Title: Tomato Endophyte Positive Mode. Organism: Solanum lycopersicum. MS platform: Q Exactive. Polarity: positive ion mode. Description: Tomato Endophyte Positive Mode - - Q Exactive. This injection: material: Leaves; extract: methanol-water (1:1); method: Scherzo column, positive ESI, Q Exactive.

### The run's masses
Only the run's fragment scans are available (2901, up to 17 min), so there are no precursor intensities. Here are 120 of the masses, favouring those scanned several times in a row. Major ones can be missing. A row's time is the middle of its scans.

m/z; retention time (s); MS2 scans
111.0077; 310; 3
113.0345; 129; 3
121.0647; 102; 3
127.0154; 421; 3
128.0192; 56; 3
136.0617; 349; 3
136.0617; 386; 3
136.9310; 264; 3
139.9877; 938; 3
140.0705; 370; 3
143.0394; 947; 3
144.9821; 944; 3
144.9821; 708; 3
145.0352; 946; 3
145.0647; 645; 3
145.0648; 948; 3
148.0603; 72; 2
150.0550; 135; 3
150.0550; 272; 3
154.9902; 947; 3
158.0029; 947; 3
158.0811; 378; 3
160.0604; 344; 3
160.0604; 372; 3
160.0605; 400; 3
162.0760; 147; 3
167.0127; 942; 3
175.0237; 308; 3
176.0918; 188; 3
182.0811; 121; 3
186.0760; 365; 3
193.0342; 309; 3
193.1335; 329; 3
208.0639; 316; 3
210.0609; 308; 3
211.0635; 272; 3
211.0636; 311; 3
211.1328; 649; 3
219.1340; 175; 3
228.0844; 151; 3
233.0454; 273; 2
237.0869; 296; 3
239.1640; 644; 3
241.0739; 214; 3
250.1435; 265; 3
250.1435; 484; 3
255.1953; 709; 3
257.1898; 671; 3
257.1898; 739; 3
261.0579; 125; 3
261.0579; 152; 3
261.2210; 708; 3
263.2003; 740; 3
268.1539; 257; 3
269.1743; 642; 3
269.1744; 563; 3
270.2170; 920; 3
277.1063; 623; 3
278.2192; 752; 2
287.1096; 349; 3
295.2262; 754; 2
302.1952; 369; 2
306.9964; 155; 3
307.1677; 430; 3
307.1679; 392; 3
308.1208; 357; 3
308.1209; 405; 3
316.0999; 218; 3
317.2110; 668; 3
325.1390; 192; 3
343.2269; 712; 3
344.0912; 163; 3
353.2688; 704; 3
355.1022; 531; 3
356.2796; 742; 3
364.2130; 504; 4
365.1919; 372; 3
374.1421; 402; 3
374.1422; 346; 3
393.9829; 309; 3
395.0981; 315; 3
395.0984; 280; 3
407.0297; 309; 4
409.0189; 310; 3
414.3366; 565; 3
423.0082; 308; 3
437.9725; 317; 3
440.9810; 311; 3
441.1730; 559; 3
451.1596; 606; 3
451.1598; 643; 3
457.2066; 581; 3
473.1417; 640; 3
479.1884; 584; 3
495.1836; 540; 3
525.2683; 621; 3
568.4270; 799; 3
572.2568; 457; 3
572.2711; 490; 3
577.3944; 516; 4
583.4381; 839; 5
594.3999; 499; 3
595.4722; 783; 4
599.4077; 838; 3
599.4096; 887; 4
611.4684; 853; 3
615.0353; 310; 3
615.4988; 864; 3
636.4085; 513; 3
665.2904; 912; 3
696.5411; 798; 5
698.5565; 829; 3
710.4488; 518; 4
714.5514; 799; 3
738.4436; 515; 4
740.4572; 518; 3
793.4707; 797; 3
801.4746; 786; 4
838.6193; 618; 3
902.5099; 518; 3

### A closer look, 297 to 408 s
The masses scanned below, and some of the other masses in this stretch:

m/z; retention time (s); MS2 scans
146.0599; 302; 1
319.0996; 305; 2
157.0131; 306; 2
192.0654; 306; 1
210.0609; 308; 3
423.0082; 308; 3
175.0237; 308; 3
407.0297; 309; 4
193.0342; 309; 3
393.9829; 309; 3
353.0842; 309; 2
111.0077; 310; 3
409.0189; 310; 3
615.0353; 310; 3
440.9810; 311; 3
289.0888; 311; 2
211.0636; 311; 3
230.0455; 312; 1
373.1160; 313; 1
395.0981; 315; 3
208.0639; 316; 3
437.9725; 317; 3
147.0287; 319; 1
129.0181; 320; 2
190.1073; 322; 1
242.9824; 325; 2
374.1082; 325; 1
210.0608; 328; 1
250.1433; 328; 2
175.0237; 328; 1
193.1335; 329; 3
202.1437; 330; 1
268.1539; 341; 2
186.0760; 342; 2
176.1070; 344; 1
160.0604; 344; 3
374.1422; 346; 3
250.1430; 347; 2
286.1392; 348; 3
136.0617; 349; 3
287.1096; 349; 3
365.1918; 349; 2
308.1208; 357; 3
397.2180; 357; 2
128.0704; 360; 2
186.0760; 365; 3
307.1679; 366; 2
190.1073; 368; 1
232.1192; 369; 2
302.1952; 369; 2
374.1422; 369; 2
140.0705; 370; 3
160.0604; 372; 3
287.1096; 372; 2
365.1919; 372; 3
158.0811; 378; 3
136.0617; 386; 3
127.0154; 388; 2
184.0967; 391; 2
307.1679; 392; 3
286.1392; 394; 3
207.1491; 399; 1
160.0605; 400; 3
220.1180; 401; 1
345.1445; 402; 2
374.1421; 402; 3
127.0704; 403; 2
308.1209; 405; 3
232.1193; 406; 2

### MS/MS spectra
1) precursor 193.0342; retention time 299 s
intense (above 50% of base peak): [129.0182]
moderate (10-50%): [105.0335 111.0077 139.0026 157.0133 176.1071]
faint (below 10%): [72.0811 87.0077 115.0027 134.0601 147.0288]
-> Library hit: Citric acid; C6H8O7; [M+H]+; O=C(O)CC(O)(CC(=O)O)C(=O)O. Isomers are not excluded. (Organic acids and derivatives > Carboxylic acids and derivatives).
Peaks: m/z 157.0133 C6H5O5+ loss of 2 H2O; m/z 147.0288 C5H7O5+ loss of CH2O2; m/z 129.0182 C5H5O4+ loss of CH2O2 + H2O; m/z 115.0027 C4H3O4+ loss of C2H6O3; m/z 111.0077 C5H3O3+; m/z 87.0077 C3H3O3+

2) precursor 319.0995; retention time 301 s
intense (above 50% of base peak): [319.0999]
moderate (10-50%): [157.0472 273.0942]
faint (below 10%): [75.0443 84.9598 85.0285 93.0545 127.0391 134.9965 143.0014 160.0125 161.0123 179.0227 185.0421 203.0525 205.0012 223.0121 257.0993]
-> C11H20NaO9+; most likely C11H20O9 as [M+Na]+. No structure assigned.
Peaks: m/z 319.0999 precursor; m/z 273.0942 C10H18NaO7+ loss of CH2O2; m/z 257.0993 C10H18NaO6+ loss of CH2O3; m/z 203.0525 C6H12NaO6+; m/z 185.0421 C6H10NaO5+; m/z 157.0472 C5H10NaO4+; m/z 127.0391 C6H7O3+; m/z 93.0545 C3H9O3+; m/z 85.0285 C4H5O2+; m/z 75.0443 C3H7O2+

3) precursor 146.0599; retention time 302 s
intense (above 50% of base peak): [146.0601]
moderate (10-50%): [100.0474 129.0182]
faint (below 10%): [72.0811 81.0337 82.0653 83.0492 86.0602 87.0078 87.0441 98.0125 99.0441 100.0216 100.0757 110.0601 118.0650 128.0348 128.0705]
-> Tentative composition C9H8NO+. May be an in-source fragment.

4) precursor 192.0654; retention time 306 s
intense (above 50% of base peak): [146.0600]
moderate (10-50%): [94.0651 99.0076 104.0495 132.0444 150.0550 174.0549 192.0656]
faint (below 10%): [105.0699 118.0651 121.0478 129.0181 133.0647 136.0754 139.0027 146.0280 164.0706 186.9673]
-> The ion is C10H10NO3+. May be an in-source fragment.
Peaks: m/z 192.0656 precursor; m/z 174.0549 C10H8NO2+ loss of H2O; m/z 164.0706 C9H10NO2+ loss of CO; m/z 150.0550 C8H8NO2+ loss of C2H2O; m/z 146.0600 C9H8NO+ loss of CH2O2; m/z 133.0647 C9H9O+ loss of CHNO2; m/z 132.0444 C8H6NO+ loss of C2H4O2; m/z 118.0651 C8H8N+ loss of C2H2O3; m/z 104.0495 C7H6N+ loss of C3H4O3; m/z 99.0076 C4H3O3+ loss of C6H7N; m/z 94.0651 C6H8N+ loss of C4H2O3

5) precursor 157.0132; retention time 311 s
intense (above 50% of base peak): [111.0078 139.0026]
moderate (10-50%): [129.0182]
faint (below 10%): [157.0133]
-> Comes out with scan 1, and the two masses fit one molecule, C6H8O7, as [M+H]+ there and [M+H-2H2O]+ here. That would make the ion C6H5O5+.
Peaks: m/z 157.0133 precursor; m/z 129.0182 C5H5O4+ loss of CO; m/z 111.0078 C5H3O3+ loss of CH2O2

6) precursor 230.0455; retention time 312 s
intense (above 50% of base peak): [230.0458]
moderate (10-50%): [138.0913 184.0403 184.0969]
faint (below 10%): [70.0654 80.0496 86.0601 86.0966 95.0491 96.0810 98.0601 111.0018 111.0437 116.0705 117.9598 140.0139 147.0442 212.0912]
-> Tentative composition C7H13NNaO4S+.
Peaks: m/z 230.0458 precursor; m/z 184.0403 C6H11NNaO2S+ loss of CH2O2; m/z 116.0705 C5H10NO2+; m/z 98.0601 C5H8NO+; m/z 86.0966 C5H12N+; m/z 86.0601 C4H8NO+

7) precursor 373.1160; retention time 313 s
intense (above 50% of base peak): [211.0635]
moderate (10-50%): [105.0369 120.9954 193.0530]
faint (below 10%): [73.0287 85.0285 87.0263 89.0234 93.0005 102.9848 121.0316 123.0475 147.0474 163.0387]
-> C13H25O10S+; most likely C13H24O10S as [M+H]+. No structure assigned.
Peaks: m/z 211.0635 C7H15O5S+; m/z 193.0530 C7H13O4S+; m/z 147.0474 C6H11O2S+; m/z 120.9954 C3H5O3S+; m/z 105.0369 C4H9OS+; m/z 93.0005 C2H5O2S+; m/z 87.0263 C4H7S+; m/z 85.0285 C4H5O2+

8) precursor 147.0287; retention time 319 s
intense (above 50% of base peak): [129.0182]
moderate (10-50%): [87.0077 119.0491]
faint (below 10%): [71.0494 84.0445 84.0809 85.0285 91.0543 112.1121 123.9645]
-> The ion is C5H7O5+. May be an in-source fragment.
Peaks: m/z 129.0182 C5H5O4+ loss of H2O; m/z 87.0077 C3H3O3+ loss of C2H4O2

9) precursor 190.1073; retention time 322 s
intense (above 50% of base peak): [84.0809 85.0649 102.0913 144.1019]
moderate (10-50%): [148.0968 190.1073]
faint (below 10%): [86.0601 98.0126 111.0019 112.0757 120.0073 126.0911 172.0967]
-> The ion is C8H16NO4+.
Peaks: m/z 190.1073 precursor; m/z 172.0967 C8H14NO3+ loss of H2O; m/z 148.0968 C6H14NO3+ loss of C2H2O; m/z 144.1019 C7H14NO2+ loss of CH2O2; m/z 102.0913 C5H12NO+ loss of C3H4O3; m/z 86.0601 C4H8NO+; m/z 85.0649 C5H9O+; m/z 84.0809 C5H10N+

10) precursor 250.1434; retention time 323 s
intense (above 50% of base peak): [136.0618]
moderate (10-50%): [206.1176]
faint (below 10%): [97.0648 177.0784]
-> The ion is C14H20NO3+. A better scan would help confirm this. Much of the strong signal is not assigned to this ion.

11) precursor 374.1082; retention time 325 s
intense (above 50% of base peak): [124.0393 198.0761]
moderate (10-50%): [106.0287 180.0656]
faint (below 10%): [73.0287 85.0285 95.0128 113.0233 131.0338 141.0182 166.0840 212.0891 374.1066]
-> The ion is C15H20NO10+. Class: Organooxygen compounds.
Peaks: m/z 374.1066 precursor; m/z 198.0761 C9H12NO4+; m/z 180.0656 C9H10NO3+; m/z 141.0182 C6H5O4+; m/z 124.0393 C6H6NO2+; m/z 113.0233 C5H5O3+; m/z 106.0287 C6H4NO+; m/z 85.0285 C4H5O2+

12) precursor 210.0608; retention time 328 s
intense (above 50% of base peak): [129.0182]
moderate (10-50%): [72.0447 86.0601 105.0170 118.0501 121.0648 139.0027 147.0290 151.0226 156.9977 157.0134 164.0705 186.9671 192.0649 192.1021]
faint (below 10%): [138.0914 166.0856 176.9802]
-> The ion is C6H12NO7+.
Peaks: m/z 157.0134 C6H5O5+ loss of 2 H2O + NH3; m/z 147.0290 C5H7O5+ loss of CH5NO2; m/z 129.0182 C5H5O4+

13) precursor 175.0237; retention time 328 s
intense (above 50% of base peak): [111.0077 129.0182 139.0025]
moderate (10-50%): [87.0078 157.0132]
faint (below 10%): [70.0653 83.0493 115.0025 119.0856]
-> The ion is C6H7O6+.
Peaks: m/z 157.0132 C6H5O5+ loss of H2O; m/z 129.0182 C5H5O4+ loss of CH2O2; m/z 115.0025 C4H3O4+ loss of C2H4O2; m/z 111.0077 C5H3O3+ loss of CH2O2 + H2O; m/z 87.0078 C3H3O3+ loss of C3H4O3

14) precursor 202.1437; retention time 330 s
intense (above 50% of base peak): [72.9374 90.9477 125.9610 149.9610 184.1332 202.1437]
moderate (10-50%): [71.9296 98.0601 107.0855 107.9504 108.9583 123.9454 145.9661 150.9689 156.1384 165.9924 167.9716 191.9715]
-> The ion is C10H20NO3+. Much of the strong signal is not assigned to this ion.

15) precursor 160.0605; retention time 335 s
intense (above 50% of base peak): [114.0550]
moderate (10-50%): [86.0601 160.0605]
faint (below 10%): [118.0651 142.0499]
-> The ion is C6H10NO4+.
Peaks: m/z 160.0605 precursor; m/z 114.0550 C5H8NO2+ loss of CH2O2; m/z 86.0601 C4H8NO+ loss of C2H2O3

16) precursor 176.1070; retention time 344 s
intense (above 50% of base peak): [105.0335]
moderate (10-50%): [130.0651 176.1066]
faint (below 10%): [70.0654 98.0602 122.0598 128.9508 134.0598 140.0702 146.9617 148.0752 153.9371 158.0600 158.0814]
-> The ion is C11H14NO+.
Peaks: m/z 176.1066 precursor; m/z 134.0598 C8H8NO+ loss of C3H6; m/z 130.0651 C9H8N+ loss of C2H6O; m/z 105.0335 C7H5O+ loss of C4H9N

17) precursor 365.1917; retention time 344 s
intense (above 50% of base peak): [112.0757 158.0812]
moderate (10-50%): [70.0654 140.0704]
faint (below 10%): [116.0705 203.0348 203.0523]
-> Tentative composition C15H29N2O8+. Class: Carboxylic acids and derivatives.
Peaks: m/z 158.0812 C7H12NO3+; m/z 140.0704 C7H10NO2+; m/z 116.0705 C5H10NO2+; m/z 112.0757 C6H10NO+; m/z 70.0654 C4H8N+

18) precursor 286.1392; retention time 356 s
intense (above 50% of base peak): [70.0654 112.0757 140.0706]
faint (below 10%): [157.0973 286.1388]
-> C12H20N3O5+; most likely C12H19N3O5 as [M+H]+. No structure assigned. Class: Carboxylic acids and derivatives.
Peaks: m/z 286.1388 precursor; m/z 157.0973 C7H13N2O2+; m/z 140.0706 C7H10NO2+; m/z 112.0757 C6H10NO+; m/z 70.0654 C4H8N+
Ranked candidates for C12H19N3O5 [M+H]+: CC(=O)N1CCCC1C(=O)NC(CCC(N)=O)C(=O)O (in silico): 0.15; other: 0.85

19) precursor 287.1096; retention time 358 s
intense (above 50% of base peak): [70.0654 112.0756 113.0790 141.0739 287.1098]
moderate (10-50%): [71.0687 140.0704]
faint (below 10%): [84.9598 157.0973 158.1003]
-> By mass alone: 140.0704 C7H10NO2+, 112.0756 C6H10NO+, 70.0654 C4H8N+. Commonly read as 70.0654 (proline immonium), though other structures fit.

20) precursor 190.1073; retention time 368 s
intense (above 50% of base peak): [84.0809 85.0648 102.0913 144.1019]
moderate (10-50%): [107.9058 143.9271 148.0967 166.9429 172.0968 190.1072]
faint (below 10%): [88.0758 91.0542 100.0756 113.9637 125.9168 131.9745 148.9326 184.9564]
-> The ion is C8H16NO4+.
Peaks: m/z 190.1072 precursor; m/z 172.0968 C8H14NO3+ loss of H2O; m/z 148.0967 C6H14NO3+ loss of C2H2O; m/z 144.1019 C7H14NO2+ loss of CH2O2; m/z 102.0913 C5H12NO+ loss of C3H4O3; m/z 85.0648 C5H9O+; m/z 84.0809 C5H10N+

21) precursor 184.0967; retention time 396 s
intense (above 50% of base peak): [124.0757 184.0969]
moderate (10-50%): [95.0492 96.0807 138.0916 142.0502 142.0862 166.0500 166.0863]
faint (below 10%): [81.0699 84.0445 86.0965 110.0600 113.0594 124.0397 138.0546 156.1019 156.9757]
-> The ion is C9H14NO3+.
Peaks: m/z 184.0969 precursor; m/z 166.0863 C9H12NO2+ loss of H2O; m/z 156.1019 C8H14NO2+ loss of CO; m/z 142.0862 C7H12NO2+ loss of C2H2O; m/z 142.0502 C6H8NO3+ loss of C3H6; m/z 138.0916 C8H12NO+ loss of CH2O2; m/z 138.0546 C7H8NO2+ loss of C2H6O; m/z 124.0757 C7H10NO+ loss of C2H4O2; m/z 124.0397 C6H6NO2+ loss of C3H8O; m/z 113.0594 C6H9O2+ loss of C3H5NO; m/z 96.0807 C6H10N+ loss of C3H4O3; m/z 95.0492 C6H7O+ loss of C3H7NO2; m/z 86.0965 C5H12N+ loss of C4H2O3; m/z 84.0445 C4H6NO+

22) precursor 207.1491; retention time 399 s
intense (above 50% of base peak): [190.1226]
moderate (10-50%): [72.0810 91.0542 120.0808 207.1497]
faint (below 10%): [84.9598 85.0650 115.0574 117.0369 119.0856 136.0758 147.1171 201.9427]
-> C12H19N2O+; most likely C12H18N2O as [M+H]+. No structure assigned.
Peaks: m/z 207.1497 precursor; m/z 190.1226 C12H16NO+ loss of NH3; m/z 120.0808 C8H10N+ loss of C4H9NO; m/z 91.0542 C7H7+; m/z 85.0650 C5H9O+; m/z 72.0810 C4H10N+
Ranked candidates for C12H18N2O [M+H]+: N-(4-aminobutyl)-2-phenylacetamide, NCCCCNC(=O)Cc1ccccc1 (in silico): 0.22; other: 0.78

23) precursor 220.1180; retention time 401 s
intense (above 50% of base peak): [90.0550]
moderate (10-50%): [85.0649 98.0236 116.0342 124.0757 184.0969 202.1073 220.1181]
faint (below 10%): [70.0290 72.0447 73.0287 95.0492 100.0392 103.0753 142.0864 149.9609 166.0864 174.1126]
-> pantothenic acid, C9H17NO5, [M+H]+, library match (level 2). SMILES O=C(O)CCNC(=O)C(O)C(C)(C)CO. Compound class: Organic oxygen compounds / Organooxygen compounds.
Peaks: m/z 220.1181 precursor; m/z 202.1073 C9H16NO4+ loss of H2O; m/z 184.0969 C9H14NO3+ loss of 2 H2O; m/z 174.1126 C8H16NO3+ loss of CH2O2; m/z 166.0864 C9H12NO2+ loss of 3 H2O; m/z 142.0864 C7H12NO2+ loss of C2H6O3; m/z 124.0757 C7H10NO+; m/z 116.0342 C4H6NO3+; m/z 103.0753 C5H11O2+; m/z 100.0392 C4H6NO2+; m/z 98.0236 C4H4NO2+; m/z 95.0492 C6H7O+; m/z 90.0550 C3H8NO2+; m/z 85.0649 C5H9O+; m/z 73.0287 C3H5O2+; m/z 72.0447 C3H6NO+; m/z 70.0290 C3H4NO+

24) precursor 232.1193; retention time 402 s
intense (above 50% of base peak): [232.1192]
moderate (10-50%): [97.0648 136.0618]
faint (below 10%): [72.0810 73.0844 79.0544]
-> Tentative composition C11H14N5O+.
Peaks: m/z 232.1192 precursor; m/z 136.0618 C5H6N5+ loss of C6H8O; m/z 97.0648 C6H9O+; m/z 79.0544 C6H7+; m/z 72.0810 C4H10N+

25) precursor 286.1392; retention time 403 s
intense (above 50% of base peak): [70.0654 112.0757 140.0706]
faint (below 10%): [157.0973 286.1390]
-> C12H20N3O5+; most likely C12H19N3O5 as [M+H]+. No structure assigned. Class: Carboxylic acids and derivatives.
Peaks: m/z 286.1390 precursor; m/z 157.0973 C7H13N2O2+; m/z 140.0706 C7H10NO2+; m/z 112.0757 C6H10NO+; m/z 70.0654 C4H8N+
Ranked candidates for C12H19N3O5 [M+H]+: CC(=O)N1CCCC1C(=O)NC(CCC(N)=O)C(=O)O (in silico): 0.15; other: 0.85

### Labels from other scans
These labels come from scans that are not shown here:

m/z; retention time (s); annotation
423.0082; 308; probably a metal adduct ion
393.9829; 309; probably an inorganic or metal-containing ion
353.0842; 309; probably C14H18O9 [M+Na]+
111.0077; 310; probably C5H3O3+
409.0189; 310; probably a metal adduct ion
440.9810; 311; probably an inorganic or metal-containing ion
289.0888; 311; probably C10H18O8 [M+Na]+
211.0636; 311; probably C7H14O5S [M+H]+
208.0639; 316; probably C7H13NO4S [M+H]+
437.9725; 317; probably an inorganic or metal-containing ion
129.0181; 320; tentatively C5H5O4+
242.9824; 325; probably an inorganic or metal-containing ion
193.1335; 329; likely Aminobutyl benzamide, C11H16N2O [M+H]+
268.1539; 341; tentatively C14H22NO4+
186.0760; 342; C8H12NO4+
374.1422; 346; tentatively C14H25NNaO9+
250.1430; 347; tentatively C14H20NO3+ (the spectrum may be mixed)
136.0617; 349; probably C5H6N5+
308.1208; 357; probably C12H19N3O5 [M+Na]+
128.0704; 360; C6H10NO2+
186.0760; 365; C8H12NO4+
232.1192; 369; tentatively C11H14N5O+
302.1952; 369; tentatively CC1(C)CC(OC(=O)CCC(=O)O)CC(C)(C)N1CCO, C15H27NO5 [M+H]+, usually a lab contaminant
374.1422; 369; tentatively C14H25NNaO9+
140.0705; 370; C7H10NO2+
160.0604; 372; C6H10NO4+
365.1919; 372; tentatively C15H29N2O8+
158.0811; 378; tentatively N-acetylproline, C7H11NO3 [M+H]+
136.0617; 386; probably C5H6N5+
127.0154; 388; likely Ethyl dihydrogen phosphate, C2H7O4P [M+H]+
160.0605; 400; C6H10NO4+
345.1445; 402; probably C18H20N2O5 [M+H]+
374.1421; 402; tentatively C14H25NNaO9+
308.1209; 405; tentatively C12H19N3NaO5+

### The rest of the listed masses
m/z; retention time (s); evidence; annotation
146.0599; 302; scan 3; tentatively C9H8NO+
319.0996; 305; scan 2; probably C11H20O9 [M+Na]+
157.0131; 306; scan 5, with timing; probably [M+H-2H2O]+ of the molecule that gives 193.0342 (putatively Citric acid)
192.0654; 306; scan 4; C10H10NO3+
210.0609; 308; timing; probably [M+NH4]+ of the molecule that gives 193.0342 (putatively Citric acid)
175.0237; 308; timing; probably [M+H-H2O]+ of the molecule that gives 193.0342 (putatively Citric acid)
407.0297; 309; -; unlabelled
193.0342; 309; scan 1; putatively Citric acid, C6H8O7 [M+H]+
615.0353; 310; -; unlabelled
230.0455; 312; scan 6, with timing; probably [M+Na]+ of the molecule that gives 208.0639 (C7H13NO4S)
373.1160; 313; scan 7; probably C13H24O10S [M+H]+
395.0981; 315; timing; probably [M+Na]+ of the molecule that gives 373.1160 (C13H24O10S)
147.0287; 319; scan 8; C5H7O5+
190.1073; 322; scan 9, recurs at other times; C8H16NO4+ (perhaps background, or a peak's tail)
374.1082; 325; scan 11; C15H20NO10+
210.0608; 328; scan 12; C6H12NO7+
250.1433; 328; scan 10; probably C14H20NO3+ (the spectrum may be mixed)
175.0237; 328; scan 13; C6H7O6+
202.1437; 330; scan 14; probably C10H20NO3+ (the spectrum may be mixed)
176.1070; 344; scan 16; C11H14NO+
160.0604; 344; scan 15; C6H10NO4+
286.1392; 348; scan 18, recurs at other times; probably C12H19N3O5 [M+H]+ (perhaps background, or a peak's tail)
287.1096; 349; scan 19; unlabelled
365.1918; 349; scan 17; tentatively C15H29N2O8+
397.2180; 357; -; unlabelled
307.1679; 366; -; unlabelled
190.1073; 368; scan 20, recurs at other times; C8H16NO4+ (perhaps background, or a peak's tail)
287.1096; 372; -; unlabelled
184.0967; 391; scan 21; C9H14NO3+
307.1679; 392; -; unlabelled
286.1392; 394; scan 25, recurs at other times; probably C12H19N3O5 [M+H]+ (perhaps background, or a peak's tail)
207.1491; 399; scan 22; probably C12H18N2O [M+H]+
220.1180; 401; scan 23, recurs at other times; putatively pantothenic acid, C9H17NO5 [M+H]+ (perhaps background, or a peak's tail)
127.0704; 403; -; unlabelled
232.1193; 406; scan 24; tentatively C11H14N5O+

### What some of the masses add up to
- At 309 s, 4 masses probably come from one molecule, putatively Citric acid (C6H8O7): 193.0342 [M+H]+, 210.0609 [M+NH4]+, 175.0237 [M+H-H2O]+ and 157.0131 [M+H-2H2O]+.
- At 313 s, 2 masses probably come from one molecule, C13H24O10S: 373.1160 [M+H]+ and 395.0981 [M+Na]+.
- At 316 s, 2 masses probably come from one molecule, C7H13NO4S: 208.0639 [M+H]+ and 230.0455 [M+Na]+.